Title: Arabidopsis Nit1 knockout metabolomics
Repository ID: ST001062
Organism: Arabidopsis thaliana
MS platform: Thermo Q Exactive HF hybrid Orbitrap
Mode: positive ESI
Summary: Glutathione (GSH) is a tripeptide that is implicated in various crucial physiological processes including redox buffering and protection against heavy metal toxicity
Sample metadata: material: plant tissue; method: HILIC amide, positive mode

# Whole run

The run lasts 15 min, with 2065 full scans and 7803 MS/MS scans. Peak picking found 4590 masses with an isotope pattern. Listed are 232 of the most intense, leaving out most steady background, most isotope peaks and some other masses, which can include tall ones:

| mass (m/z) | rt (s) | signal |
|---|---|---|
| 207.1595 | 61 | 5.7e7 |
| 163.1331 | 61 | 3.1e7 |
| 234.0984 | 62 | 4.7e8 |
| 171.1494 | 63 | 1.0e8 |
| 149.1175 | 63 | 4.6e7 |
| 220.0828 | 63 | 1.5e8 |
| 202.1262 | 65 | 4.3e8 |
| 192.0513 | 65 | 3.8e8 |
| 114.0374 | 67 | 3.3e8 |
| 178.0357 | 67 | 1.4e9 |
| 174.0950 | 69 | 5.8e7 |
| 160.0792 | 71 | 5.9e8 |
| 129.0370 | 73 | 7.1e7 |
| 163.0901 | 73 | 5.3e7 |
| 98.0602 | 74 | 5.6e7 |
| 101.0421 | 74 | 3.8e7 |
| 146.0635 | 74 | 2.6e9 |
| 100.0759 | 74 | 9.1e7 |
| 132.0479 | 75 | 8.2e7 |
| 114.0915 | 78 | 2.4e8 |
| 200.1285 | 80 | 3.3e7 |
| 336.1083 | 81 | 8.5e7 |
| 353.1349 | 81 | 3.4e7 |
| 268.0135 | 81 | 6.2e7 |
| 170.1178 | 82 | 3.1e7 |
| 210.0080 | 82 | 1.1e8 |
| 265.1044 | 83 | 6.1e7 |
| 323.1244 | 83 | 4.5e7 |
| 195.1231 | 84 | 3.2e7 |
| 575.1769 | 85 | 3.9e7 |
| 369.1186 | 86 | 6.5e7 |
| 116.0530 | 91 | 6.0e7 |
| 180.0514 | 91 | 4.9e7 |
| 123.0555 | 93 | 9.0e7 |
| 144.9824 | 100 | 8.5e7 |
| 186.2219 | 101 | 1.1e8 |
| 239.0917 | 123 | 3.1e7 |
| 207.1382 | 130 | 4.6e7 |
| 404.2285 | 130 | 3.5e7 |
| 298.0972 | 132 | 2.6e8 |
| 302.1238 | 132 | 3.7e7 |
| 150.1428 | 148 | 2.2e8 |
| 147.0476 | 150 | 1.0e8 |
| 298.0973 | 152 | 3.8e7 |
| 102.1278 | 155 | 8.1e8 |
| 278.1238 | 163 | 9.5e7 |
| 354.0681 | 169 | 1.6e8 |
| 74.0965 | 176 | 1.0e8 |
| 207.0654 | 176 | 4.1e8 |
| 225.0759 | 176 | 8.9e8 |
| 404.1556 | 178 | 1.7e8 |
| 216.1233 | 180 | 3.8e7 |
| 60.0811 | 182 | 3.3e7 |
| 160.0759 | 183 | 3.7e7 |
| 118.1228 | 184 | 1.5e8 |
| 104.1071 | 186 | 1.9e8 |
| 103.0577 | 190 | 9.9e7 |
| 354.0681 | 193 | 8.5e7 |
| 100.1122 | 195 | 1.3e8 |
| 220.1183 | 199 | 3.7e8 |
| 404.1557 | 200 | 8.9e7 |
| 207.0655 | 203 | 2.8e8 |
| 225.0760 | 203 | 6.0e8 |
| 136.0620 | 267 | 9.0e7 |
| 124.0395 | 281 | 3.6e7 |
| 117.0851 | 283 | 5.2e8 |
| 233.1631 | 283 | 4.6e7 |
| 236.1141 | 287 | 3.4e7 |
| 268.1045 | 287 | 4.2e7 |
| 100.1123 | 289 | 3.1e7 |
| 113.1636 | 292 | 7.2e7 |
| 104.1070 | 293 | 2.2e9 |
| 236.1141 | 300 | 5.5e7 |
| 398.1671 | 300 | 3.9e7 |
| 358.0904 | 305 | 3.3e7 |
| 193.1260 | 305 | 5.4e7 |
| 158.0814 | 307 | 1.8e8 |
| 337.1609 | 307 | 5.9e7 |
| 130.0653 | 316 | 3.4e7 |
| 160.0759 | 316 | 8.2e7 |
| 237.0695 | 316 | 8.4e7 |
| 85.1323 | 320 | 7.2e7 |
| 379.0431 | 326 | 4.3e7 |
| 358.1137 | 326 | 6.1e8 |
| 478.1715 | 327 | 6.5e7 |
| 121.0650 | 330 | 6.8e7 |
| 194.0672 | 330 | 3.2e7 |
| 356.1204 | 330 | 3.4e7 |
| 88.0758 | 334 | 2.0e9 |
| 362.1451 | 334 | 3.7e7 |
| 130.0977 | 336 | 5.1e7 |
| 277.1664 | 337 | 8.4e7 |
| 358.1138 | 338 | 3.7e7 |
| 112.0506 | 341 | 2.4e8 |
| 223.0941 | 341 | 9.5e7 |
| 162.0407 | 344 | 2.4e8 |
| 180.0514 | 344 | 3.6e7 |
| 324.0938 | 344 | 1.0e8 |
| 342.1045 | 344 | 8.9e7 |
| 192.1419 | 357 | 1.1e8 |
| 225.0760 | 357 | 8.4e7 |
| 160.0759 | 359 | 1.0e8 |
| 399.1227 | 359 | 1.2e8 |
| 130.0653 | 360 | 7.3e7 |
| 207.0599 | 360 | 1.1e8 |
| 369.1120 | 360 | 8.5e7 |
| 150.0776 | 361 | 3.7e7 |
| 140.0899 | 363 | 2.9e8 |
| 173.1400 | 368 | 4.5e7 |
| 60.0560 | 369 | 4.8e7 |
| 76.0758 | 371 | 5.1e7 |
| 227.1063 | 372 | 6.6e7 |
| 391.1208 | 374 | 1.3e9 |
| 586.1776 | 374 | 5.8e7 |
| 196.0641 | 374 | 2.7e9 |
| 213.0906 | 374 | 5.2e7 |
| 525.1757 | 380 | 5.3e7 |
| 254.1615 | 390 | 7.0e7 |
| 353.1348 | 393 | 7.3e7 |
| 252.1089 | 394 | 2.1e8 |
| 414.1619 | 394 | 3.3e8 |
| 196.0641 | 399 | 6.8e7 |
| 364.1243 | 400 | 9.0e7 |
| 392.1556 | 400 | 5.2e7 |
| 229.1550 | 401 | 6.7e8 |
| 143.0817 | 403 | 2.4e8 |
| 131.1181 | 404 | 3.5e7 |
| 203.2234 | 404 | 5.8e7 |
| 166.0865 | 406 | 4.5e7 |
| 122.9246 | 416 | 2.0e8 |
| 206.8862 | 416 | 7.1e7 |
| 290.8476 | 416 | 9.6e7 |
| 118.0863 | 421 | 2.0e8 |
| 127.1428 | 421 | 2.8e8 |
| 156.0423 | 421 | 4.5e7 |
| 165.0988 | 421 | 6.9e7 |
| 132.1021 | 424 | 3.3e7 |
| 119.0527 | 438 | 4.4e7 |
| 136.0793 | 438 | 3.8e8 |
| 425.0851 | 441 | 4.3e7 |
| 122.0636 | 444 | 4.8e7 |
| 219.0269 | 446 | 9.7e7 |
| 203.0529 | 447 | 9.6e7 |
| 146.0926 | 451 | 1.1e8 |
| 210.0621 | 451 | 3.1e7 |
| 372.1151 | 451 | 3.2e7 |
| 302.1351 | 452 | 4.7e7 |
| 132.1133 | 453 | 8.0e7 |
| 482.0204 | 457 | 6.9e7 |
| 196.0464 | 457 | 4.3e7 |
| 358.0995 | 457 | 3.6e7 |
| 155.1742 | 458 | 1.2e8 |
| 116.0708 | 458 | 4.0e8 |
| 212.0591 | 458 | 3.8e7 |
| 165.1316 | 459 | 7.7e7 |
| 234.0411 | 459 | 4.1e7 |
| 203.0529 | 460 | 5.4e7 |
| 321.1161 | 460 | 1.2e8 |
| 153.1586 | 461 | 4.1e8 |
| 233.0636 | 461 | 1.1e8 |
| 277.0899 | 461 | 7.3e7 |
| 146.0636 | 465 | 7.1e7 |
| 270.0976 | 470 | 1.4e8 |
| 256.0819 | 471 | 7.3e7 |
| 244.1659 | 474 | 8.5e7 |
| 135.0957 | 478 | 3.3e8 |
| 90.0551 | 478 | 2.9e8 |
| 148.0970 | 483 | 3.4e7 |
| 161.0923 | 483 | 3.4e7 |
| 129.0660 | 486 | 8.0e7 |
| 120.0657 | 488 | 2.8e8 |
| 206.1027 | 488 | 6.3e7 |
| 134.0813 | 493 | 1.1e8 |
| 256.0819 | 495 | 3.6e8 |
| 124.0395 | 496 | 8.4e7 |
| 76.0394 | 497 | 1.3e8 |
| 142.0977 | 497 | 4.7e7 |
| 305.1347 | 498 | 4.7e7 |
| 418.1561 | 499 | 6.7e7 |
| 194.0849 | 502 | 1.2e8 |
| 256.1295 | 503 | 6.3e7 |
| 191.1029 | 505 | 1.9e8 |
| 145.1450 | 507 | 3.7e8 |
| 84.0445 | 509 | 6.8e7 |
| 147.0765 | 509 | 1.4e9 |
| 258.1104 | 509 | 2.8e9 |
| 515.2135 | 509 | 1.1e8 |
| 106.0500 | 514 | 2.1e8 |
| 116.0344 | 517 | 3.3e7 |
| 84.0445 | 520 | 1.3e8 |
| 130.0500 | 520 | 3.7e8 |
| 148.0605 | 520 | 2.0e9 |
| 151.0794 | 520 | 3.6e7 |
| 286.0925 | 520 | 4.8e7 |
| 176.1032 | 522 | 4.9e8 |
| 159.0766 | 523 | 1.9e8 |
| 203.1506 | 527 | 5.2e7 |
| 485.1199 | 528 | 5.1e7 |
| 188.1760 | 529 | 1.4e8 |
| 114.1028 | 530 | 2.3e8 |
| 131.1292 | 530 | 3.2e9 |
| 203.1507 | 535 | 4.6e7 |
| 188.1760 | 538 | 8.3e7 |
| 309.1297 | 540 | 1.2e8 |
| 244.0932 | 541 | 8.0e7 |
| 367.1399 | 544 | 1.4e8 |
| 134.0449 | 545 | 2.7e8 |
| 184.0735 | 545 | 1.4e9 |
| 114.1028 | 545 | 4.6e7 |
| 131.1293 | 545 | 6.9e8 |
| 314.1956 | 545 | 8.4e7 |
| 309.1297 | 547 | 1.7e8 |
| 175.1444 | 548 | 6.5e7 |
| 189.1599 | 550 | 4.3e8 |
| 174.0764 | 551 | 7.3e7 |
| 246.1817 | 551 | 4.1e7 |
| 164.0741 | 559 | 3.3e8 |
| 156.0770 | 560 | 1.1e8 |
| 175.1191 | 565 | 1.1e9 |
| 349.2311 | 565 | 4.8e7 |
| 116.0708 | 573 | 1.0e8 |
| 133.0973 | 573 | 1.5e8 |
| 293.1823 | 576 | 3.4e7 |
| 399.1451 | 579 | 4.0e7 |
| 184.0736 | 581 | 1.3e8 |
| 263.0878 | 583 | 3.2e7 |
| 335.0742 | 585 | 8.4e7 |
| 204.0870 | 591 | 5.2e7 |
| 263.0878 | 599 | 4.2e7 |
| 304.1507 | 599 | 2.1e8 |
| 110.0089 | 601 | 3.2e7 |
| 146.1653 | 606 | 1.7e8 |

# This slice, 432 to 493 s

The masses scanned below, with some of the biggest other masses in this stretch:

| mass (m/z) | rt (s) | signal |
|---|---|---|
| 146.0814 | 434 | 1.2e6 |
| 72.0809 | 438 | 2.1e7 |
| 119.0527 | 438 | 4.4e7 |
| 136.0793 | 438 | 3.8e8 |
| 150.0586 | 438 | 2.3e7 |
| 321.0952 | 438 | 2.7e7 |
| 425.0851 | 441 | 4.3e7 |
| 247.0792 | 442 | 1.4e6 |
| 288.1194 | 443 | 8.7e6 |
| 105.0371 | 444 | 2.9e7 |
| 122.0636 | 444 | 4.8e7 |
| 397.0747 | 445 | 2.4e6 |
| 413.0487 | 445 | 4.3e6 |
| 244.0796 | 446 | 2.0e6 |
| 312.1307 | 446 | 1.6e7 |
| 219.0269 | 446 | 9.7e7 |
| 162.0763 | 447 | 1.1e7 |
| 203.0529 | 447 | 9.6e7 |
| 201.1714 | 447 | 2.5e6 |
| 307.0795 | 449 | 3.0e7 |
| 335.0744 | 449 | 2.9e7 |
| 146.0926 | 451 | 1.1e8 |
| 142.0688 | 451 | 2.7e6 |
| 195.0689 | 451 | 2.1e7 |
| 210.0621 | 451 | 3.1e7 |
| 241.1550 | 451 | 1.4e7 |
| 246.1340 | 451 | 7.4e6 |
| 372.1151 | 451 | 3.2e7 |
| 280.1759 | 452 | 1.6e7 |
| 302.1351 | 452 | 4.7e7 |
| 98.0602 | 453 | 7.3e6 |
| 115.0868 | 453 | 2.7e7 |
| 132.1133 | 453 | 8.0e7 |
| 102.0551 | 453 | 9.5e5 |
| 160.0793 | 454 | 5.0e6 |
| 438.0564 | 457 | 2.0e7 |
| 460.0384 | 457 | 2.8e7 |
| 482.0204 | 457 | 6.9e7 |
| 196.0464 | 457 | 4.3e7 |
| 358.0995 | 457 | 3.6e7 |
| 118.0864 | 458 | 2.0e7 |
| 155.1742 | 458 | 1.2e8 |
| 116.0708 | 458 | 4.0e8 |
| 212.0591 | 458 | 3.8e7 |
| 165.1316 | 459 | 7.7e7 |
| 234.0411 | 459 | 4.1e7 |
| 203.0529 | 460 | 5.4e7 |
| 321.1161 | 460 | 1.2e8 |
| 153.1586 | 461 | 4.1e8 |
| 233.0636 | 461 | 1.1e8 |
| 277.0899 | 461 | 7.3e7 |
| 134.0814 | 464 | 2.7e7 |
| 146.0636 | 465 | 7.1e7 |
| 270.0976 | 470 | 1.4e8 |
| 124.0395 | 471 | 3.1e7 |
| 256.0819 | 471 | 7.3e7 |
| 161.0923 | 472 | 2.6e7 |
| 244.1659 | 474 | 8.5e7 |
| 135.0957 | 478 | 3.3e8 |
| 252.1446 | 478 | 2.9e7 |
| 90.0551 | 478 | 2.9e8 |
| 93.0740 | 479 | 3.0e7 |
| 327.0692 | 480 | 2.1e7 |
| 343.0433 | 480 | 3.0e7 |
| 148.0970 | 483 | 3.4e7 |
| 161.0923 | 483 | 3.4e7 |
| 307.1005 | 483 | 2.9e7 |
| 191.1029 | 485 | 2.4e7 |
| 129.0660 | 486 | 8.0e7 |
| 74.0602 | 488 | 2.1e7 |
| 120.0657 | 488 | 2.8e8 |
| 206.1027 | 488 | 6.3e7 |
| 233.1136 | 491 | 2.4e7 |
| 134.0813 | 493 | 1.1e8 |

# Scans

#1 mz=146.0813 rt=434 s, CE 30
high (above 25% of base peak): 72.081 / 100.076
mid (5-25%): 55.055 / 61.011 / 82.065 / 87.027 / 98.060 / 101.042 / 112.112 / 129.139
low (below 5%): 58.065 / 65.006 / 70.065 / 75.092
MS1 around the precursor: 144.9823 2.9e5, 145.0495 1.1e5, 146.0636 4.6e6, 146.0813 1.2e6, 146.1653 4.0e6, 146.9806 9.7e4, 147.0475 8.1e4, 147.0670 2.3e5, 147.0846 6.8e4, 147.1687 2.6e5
C6H12NO3+; most likely C6H11NO3 as [M+H]+. No structure assigned. Estimated probability 0.96. Class: Carboxylic acids and derivatives.
Chance of each structure for C6H11NO3 [M+H]+:
- 3-amino-4-methyl-2-oxopentanoic acid, CC(C)C(N)C(=O)C(=O)O, p=10%
- 2-formamido-3-methylbutanoic acid, CC(C)C(NC=O)C(=O)O, p=6%
- other, p=84%

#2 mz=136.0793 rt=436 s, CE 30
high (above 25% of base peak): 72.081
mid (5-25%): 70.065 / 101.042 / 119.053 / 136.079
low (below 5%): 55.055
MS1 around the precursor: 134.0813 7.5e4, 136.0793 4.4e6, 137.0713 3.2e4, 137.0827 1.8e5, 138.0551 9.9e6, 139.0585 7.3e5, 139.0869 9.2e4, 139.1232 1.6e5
The ion is C5H14NOS+. Estimated probability 1.00.

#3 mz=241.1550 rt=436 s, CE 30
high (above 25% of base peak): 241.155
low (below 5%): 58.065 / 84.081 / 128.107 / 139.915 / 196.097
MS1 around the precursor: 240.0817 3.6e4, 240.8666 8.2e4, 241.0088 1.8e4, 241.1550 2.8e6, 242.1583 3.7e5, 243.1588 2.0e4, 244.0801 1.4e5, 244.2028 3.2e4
Tentative composition C12H21N2O3+. Estimated probability 0.56.

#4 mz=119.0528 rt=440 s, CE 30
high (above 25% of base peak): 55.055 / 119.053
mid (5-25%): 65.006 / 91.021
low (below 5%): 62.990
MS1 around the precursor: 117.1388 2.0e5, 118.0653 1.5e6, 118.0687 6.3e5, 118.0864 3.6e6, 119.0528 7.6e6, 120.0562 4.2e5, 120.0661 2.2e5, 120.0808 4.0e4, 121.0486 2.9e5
Elutes with scan 2, whose fragments include this mass, so it may be a piece formed before the scan. Going by this scan only: The ion is C5H11OS+. Estimated probability 1.00.

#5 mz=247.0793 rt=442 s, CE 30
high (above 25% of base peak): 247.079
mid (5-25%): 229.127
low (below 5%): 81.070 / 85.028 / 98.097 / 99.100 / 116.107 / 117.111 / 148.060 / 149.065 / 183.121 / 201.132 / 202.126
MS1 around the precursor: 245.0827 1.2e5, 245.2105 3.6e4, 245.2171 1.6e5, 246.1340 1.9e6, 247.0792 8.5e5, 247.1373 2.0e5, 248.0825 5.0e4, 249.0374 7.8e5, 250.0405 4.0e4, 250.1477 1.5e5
Fragments with one fitting formula: 85.028 C4H5O2+, 81.070 C6H9+. No formula scored well. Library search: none.

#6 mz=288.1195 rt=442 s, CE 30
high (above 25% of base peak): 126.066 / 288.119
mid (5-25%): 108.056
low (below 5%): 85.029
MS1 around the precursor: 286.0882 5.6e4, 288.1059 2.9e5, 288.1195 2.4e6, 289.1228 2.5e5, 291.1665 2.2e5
C11H18N3O6+; most likely C11H17N3O6 as [M+H]+. No structure assigned. Estimated probability 0.97.

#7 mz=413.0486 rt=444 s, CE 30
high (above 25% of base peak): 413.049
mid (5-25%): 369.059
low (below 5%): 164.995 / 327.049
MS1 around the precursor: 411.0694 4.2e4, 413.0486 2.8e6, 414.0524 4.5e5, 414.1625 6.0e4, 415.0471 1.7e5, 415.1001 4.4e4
C15H18KO11+; most likely C15H18O11 as [M+K]+. No structure assigned. This ion alone may not settle the call. Estimated probability 0.91.

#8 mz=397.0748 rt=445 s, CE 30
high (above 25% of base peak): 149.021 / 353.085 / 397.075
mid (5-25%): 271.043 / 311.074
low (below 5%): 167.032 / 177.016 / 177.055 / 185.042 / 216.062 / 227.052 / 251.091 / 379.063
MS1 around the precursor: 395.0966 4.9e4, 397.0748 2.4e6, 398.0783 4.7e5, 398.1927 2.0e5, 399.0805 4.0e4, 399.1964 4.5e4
Comes out with scan 7, and the two masses fit one molecule, C15H18O11, as [M+K]+ there and [M+Na]+ here. The ion is then C15H18NaO11+.
Chance of each structure for C15H18O11 [M+Na]+:
- Cc1occc(=O)c1OC1OC(COC(=O)CC(=O)O)C(O)C(O)C1O (in silico), p=17%
- Cc1cc(OC2OC(COC(=O)CC(=O)O)C(O)C(O)C2O)cc(=O)o1 (in silico), p=3%
- other, p=80%

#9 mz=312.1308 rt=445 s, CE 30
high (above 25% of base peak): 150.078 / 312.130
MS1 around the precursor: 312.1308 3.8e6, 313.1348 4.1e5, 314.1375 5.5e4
C12H18N5O5+; most likely C12H17N5O5 as [M+H]+. No structure assigned. Estimated probability 0.94.
Chance of each structure for C12H17N5O5 [M+H]+:
- CNc1ncnc2c1ncn2C1OC(CO)C(O)C(O)C1O, p=15%
- other, p=85%

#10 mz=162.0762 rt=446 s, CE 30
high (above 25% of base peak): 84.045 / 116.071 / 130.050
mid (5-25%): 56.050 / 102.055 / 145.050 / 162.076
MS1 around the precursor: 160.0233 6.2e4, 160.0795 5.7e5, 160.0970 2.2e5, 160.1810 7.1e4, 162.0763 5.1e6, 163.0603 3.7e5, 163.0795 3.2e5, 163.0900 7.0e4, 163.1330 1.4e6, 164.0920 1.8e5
Glutamic acid gamma methyl ester, C6H11NO4, [M+H]+, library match (level 2). SMILES COC(=O)CCC(N)C(=O)O Isomers are not excluded.

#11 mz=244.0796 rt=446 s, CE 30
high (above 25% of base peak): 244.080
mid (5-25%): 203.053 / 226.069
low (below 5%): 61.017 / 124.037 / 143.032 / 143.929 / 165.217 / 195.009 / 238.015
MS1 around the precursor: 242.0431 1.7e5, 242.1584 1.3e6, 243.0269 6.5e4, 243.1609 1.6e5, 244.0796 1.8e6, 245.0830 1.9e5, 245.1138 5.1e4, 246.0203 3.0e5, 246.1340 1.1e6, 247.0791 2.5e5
C8H15NNaO6+; most likely C8H15NO6 as [M+Na]+. No structure assigned. Estimated probability 0.98. Class: Organooxygen compounds.
Chance of each structure for C8H15NO6 [M+Na]+:
- N#CCC(O)C(O)C(O)C(O)C(O)CO (in silico), p=15%
- N-Acetyl-D-Mannosamine, CC(=O)NC(C=O)C(O)C(O)C(O)CO, p=13%
- N-acetylglucosamine, CC(=O)NC1C(O)OC(CO)C(O)C1O, p=6%
- other, p=66%

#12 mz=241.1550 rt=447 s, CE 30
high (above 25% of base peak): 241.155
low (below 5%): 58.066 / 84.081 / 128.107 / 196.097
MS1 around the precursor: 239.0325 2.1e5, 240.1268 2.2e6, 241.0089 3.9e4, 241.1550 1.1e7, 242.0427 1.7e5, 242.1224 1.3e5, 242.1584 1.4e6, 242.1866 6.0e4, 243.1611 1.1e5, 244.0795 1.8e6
The ion is C12H21N2O3+. Estimated probability 0.98.

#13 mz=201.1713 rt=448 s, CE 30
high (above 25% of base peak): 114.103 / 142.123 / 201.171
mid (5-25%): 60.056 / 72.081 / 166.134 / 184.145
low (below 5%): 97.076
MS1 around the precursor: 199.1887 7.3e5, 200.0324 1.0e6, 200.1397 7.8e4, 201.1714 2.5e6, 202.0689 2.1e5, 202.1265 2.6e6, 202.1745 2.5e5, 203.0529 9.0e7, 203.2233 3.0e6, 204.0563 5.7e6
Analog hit: a known compound | CC(O)CNCCc1c[nH]cn1 | [M+NH4]+ | delta +14.0157 | +CH2. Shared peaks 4, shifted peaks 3. So [M+NH4]+ of C9H17N3O. Likely change: one more CH2 (methylated form or homolog).

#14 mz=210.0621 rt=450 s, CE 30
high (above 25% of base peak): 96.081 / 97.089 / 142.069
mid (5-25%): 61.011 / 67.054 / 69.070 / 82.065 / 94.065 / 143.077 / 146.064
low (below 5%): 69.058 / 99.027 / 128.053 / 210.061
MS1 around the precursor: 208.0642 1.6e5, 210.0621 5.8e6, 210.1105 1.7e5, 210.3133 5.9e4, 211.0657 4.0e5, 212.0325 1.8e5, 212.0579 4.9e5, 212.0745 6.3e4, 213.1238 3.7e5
Precursor ion composition C7H16NO2S2+; no structure assigned.

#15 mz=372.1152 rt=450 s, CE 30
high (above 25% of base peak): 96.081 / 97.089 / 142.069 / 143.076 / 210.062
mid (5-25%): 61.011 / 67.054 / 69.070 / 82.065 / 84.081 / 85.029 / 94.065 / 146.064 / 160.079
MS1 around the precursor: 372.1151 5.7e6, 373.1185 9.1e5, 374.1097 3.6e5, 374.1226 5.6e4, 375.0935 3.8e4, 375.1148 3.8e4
C13H26NO7S2+; most likely C13H25NO7S2 as [M+H]+. No structure assigned. Estimated probability 0.97. Class: Organooxygen compounds.

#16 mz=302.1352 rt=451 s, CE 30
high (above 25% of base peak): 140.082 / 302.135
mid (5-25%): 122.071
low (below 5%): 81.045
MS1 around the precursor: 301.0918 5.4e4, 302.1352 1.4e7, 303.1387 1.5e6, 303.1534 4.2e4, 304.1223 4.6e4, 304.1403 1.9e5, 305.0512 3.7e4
C12H20N3O6+; most likely C12H19N3O6 as [M+H]+. No structure assigned. Estimated probability 0.99. Class: Organooxygen compounds.
Chance of each structure for C12H19N3O6 [M+H]+:
- Cc1ncc(COC2OC(CO)C(O)C(O)C2O)c(N)n1 (in silico), p=16%
- other, p=84%

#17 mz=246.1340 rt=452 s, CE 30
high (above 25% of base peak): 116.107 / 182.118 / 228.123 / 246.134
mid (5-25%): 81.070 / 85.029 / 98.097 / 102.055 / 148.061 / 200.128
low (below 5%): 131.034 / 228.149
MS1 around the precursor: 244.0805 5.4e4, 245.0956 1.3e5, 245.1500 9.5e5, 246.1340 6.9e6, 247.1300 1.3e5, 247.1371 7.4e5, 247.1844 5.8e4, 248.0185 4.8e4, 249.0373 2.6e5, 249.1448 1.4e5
C11H20NO5+; most likely C11H19NO5 as [M+H]+. No structure assigned. Estimated probability 0.96.

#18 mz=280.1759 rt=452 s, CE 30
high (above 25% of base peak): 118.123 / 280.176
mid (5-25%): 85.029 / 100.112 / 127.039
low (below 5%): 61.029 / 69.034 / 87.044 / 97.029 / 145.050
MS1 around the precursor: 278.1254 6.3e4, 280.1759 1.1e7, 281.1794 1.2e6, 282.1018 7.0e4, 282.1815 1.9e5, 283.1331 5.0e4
The ion is C12H26NO6+. Estimated probability 1.00.

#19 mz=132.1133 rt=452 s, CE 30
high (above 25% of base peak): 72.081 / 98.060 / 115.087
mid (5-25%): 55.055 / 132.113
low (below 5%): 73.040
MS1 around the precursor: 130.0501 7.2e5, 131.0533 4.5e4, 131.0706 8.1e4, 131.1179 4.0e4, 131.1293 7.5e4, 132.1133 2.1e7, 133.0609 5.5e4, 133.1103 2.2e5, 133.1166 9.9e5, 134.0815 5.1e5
Mass differences fit NH3 to 115.087. Tentatively N-carbamoylputrescine, NCCCCNC(N)=O (C5H13N3O, [M+H]+). Estimated probability 0.69. Class: Carboximidic acids and derivatives.
Chance of each structure for C5H13N3O [M+H]+:
- N-carbamoylputrescine, NCCCCNC(N)=O, p=69%
- other, p=31%

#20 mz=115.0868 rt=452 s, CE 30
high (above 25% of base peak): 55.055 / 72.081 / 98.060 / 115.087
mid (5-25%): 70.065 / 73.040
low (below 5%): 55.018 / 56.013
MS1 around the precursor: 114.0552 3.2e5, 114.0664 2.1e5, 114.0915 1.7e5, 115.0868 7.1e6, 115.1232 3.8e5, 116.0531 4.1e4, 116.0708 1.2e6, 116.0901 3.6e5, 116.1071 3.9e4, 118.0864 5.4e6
Appears at about the same time as scan 19, and together they fit one molecule, C5H13N3O, as [M+H]+ there and [M+H-NH3]+ here. That would make the ion C5H11N2O+.

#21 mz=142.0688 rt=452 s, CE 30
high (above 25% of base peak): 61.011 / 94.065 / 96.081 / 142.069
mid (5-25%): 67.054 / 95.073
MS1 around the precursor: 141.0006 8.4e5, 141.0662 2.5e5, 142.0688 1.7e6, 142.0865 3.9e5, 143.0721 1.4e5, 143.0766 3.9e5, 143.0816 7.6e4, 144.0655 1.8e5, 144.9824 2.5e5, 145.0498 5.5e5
Comes out with scan 15, which has this ion among its fragments, so it may be a piece broken off in the ion source. Going by this scan only: The ion is C7H12NS+. Estimated probability 1.00.

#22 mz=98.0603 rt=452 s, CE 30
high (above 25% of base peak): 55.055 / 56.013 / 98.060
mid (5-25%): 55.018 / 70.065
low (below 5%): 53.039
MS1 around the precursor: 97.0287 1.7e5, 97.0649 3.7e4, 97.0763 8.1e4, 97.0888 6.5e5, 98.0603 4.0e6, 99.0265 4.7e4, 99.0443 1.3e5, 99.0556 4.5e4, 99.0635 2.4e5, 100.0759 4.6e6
The ion is C5H8NO+. Possibly formed in the source. Estimated probability 1.00.

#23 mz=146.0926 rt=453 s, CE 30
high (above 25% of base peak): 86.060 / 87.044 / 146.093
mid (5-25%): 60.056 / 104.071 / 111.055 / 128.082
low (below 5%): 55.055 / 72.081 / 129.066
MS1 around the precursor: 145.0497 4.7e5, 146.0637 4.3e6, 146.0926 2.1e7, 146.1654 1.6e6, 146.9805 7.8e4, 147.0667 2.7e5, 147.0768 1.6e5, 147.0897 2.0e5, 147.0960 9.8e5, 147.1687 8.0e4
Putatively 4-guanidinobutanoic acid (C5H11N3O2, [M+H]+): NC(N)=NCCCC(=O)O. Class: Carboxylic acids and derivatives.

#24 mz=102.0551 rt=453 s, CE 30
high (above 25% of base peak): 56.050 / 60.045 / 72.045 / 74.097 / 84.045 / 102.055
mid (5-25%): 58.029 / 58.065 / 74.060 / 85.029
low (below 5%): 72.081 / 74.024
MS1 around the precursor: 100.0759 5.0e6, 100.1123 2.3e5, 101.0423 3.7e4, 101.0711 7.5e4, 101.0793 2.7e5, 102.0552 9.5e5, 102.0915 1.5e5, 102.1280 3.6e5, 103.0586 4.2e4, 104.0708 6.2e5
The ion is C4H8NO2+. Estimated probability 1.00.

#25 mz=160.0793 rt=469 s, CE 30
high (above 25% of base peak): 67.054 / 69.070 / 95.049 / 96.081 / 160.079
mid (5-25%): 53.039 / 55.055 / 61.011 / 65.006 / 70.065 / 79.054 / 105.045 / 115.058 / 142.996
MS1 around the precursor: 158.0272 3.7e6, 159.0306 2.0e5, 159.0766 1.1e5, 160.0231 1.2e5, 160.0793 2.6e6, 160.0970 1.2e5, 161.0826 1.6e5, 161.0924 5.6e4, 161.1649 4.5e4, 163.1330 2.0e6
Mass differences fit CH3NO to 115.058. Tentatively 6-methylsulfinylhexanenitrile, C[S+]([O-])CCCCCC#N (C7H13NOS, [M+H]+). Estimated probability 0.51.
Chance of each structure for C7H13NOS [M+H]+:
- 6-methylsulfinylhexanenitrile, C[S+]([O-])CCCCCC#N, p=51%
- 6-(methylthio)hexanenitrile oxide, CSCCCCCC#[N+][O-], p=7%
- other, p=42%

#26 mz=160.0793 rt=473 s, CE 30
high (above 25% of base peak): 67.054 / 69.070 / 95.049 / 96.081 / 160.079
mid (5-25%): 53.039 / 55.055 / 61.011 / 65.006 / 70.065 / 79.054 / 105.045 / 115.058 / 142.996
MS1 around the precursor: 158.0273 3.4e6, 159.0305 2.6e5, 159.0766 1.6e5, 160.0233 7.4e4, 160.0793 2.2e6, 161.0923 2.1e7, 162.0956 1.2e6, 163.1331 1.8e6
Mass differences fit CH3NO to 115.058. Tentatively 6-methylsulfinylhexanenitrile, C[S+]([O-])CCCCCC#N (C7H13NOS, [M+H]+). Estimated probability 0.51.
Chance of each structure for C7H13NOS [M+H]+:
- 6-methylsulfinylhexanenitrile, C[S+]([O-])CCCCCC#N, p=51%
- 6-(methylthio)hexanenitrile oxide, CSCCCCCC#[N+][O-], p=7%
- other, p=42%

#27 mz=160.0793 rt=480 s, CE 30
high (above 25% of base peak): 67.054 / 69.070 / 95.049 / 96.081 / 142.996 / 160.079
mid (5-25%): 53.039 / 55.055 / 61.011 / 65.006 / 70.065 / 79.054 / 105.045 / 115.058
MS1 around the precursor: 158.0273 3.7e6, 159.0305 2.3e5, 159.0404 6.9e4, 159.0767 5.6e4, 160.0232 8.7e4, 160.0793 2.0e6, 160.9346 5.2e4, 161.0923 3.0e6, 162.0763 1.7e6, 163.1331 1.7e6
Mass differences fit CH3NO to 115.058. Tentatively 6-methylsulfinylhexanenitrile, C[S+]([O-])CCCCCC#N (C7H13NOS, [M+H]+). Estimated probability 0.51.
Chance of each structure for C7H13NOS [M+H]+:
- 6-methylsulfinylhexanenitrile, C[S+]([O-])CCCCCC#N, p=51%
- 6-(methylthio)hexanenitrile oxide, CSCCCCCC#[N+][O-], p=7%
- other, p=42%

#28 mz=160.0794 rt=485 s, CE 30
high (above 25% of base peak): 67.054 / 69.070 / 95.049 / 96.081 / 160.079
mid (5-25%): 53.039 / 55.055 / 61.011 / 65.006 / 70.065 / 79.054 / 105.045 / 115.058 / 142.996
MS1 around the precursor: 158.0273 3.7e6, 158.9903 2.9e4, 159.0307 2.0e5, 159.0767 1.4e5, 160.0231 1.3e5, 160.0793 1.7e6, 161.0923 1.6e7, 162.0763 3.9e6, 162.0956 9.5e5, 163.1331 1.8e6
Mass differences fit CH3NO to 115.058. Tentatively 6-methylsulfinylhexanenitrile, C[S+]([O-])CCCCCC#N (C7H13NOS, [M+H]+). Estimated probability 0.51.
Chance of each structure for C7H13NOS [M+H]+:
- 6-methylsulfinylhexanenitrile, C[S+]([O-])CCCCCC#N, p=51%
- 6-(methylthio)hexanenitrile oxide, CSCCCCCC#[N+][O-], p=7%
- other, p=42%

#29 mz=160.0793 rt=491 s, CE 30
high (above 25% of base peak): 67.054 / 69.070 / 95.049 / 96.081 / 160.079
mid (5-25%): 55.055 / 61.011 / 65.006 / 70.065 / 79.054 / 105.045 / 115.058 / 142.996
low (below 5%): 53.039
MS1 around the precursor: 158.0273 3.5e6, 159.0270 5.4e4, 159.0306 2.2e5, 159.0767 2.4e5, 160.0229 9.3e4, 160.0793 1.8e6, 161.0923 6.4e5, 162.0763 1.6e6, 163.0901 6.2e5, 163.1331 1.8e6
Mass differences fit CH3NO to 115.058. Tentatively 6-methylsulfinylhexanenitrile, C[S+]([O-])CCCCCC#N (C7H13NOS, [M+H]+). Estimated probability 0.51.
Chance of each structure for C7H13NOS [M+H]+:
- 6-methylsulfinylhexanenitrile, C[S+]([O-])CCCCCC#N, p=51%
- 6-(methylthio)hexanenitrile oxide, CSCCCCCC#[N+][O-], p=7%
- other, p=42%

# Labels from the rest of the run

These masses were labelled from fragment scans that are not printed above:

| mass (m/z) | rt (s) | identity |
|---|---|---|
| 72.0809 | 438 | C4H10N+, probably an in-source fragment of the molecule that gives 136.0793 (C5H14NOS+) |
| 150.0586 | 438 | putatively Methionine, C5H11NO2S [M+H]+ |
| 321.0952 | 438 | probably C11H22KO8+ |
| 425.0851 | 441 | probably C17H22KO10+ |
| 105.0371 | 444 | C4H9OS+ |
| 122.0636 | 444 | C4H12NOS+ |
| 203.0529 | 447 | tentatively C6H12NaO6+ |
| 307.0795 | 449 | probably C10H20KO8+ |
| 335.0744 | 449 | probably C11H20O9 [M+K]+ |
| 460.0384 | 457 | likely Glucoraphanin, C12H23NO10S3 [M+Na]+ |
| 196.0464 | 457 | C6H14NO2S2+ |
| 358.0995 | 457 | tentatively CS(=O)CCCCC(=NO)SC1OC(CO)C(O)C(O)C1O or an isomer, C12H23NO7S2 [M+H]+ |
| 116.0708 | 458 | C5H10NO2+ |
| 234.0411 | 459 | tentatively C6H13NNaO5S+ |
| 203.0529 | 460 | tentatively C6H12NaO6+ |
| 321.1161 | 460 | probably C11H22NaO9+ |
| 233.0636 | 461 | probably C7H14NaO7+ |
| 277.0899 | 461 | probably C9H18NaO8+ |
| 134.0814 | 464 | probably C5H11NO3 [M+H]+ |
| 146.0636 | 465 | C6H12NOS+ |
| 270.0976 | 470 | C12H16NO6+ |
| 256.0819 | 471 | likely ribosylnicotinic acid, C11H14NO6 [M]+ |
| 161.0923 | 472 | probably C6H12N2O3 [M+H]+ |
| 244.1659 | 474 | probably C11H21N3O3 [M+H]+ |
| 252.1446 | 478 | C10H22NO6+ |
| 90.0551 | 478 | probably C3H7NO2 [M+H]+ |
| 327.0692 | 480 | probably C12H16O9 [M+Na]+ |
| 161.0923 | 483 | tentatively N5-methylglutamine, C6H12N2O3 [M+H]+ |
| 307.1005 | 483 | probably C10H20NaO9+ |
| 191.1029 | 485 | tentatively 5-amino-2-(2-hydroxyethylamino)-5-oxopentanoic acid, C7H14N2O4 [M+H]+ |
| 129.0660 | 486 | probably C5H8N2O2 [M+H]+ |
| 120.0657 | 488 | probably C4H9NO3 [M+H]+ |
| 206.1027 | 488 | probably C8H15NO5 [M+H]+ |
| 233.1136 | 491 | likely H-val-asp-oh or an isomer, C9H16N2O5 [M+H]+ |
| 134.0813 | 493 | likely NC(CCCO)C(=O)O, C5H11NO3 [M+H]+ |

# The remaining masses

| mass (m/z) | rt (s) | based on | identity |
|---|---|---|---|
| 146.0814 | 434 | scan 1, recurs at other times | probably C6H11NO3 [M+H]+ (perhaps background, or a peak's tail) |
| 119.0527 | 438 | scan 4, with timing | C5H11OS+, probably an in-source fragment of the molecule that gives 136.0793 (C5H14NOS+) |
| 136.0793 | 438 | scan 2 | C5H14NOS+ |
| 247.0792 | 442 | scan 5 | unassigned |
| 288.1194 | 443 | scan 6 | probably C11H17N3O6 [M+H]+ |
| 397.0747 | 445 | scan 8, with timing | probably [M+Na]+ of the molecule that gives 413.0487 (C15H18O11) |
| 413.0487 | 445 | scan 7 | probably C15H18O11 [M+K]+ |
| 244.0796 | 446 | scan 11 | probably C8H15NO6 [M+Na]+ |
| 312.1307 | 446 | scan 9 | probably C12H17N5O5 [M+H]+ |
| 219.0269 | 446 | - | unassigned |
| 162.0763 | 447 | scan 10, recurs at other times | putatively Glutamic acid gamma methyl ester, C6H11NO4 [M+H]+ (perhaps background, or a peak's tail) |
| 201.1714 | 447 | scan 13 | probably C9H17N3O [M+NH4]+ |
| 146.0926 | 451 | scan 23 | putatively 4-guanidinobutanoic acid, C5H11N3O2 [M+H]+ |
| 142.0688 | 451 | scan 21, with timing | C7H12NS+, probably an in-source fragment of the molecule that gives 372.1151 (C13H25NO7S2) |
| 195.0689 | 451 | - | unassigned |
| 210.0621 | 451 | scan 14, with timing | C7H16NO2S2+, probably an in-source fragment of the molecule that gives 372.1151 (C13H25NO7S2) |
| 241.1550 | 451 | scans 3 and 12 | tentatively C12H21N2O3+ |
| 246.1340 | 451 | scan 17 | probably C11H19NO5 [M+H]+ |
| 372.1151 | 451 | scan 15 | probably C13H25NO7S2 [M+H]+ |
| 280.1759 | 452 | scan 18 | C12H26NO6+ |
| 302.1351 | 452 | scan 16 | probably C12H19N3O6 [M+H]+ |
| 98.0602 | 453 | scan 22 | C5H8NO+ |
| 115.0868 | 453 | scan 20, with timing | probably [M+H-NH3]+ of the molecule that gives 132.1133 (tentatively N-carbamoylputrescine) |
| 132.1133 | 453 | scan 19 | tentatively N-carbamoylputrescine, C5H13N3O [M+H]+ |
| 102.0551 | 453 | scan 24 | C4H8NO2+ |
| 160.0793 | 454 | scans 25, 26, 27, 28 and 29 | tentatively 6-methylsulfinylhexanenitrile, C7H13NOS [M+H]+ |
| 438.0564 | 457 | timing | probably [M+H]+ of the molecule that gives 460.0384 (likely Glucoraphanin) |
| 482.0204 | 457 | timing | probably [M+2Na-H]+ of the molecule that gives 460.0384 (likely Glucoraphanin) |
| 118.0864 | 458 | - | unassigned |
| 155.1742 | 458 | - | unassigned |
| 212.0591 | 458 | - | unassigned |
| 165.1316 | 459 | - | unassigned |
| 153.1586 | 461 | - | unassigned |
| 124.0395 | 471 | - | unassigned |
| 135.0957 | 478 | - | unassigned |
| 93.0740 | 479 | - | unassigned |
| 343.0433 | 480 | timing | probably [M+K]+ of the molecule that gives 327.0692 (C12H16O9) |
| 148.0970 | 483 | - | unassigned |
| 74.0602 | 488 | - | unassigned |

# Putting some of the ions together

- At 445 s, 2 masses probably come from one molecule, C15H18O11: 413.0487 [M+K]+ and 397.0747 [M+Na]+.
- At 451 s, 3 masses probably come from one molecule, C13H25NO7S2: 372.1151 [M+H]+, 142.0688 fragment and 210.0621 fragment.
- At 453 s, 2 masses probably come from one molecule, tentatively N-carbamoylputrescine (C5H13N3O): 132.1133 [M+H]+ and 115.0868 [M+H-NH3]+.
- At 457 s, 3 masses probably come from one molecule, likely Glucoraphanin (C12H23NO10S3): 460.0384 [M+Na]+, 438.0564 [M+H]+ and 482.0204 [M+2Na-H]+.
- At 480 s, 2 masses probably come from one molecule, C12H16O9: 327.0692 [M+Na]+ and 343.0433 [M+K]+.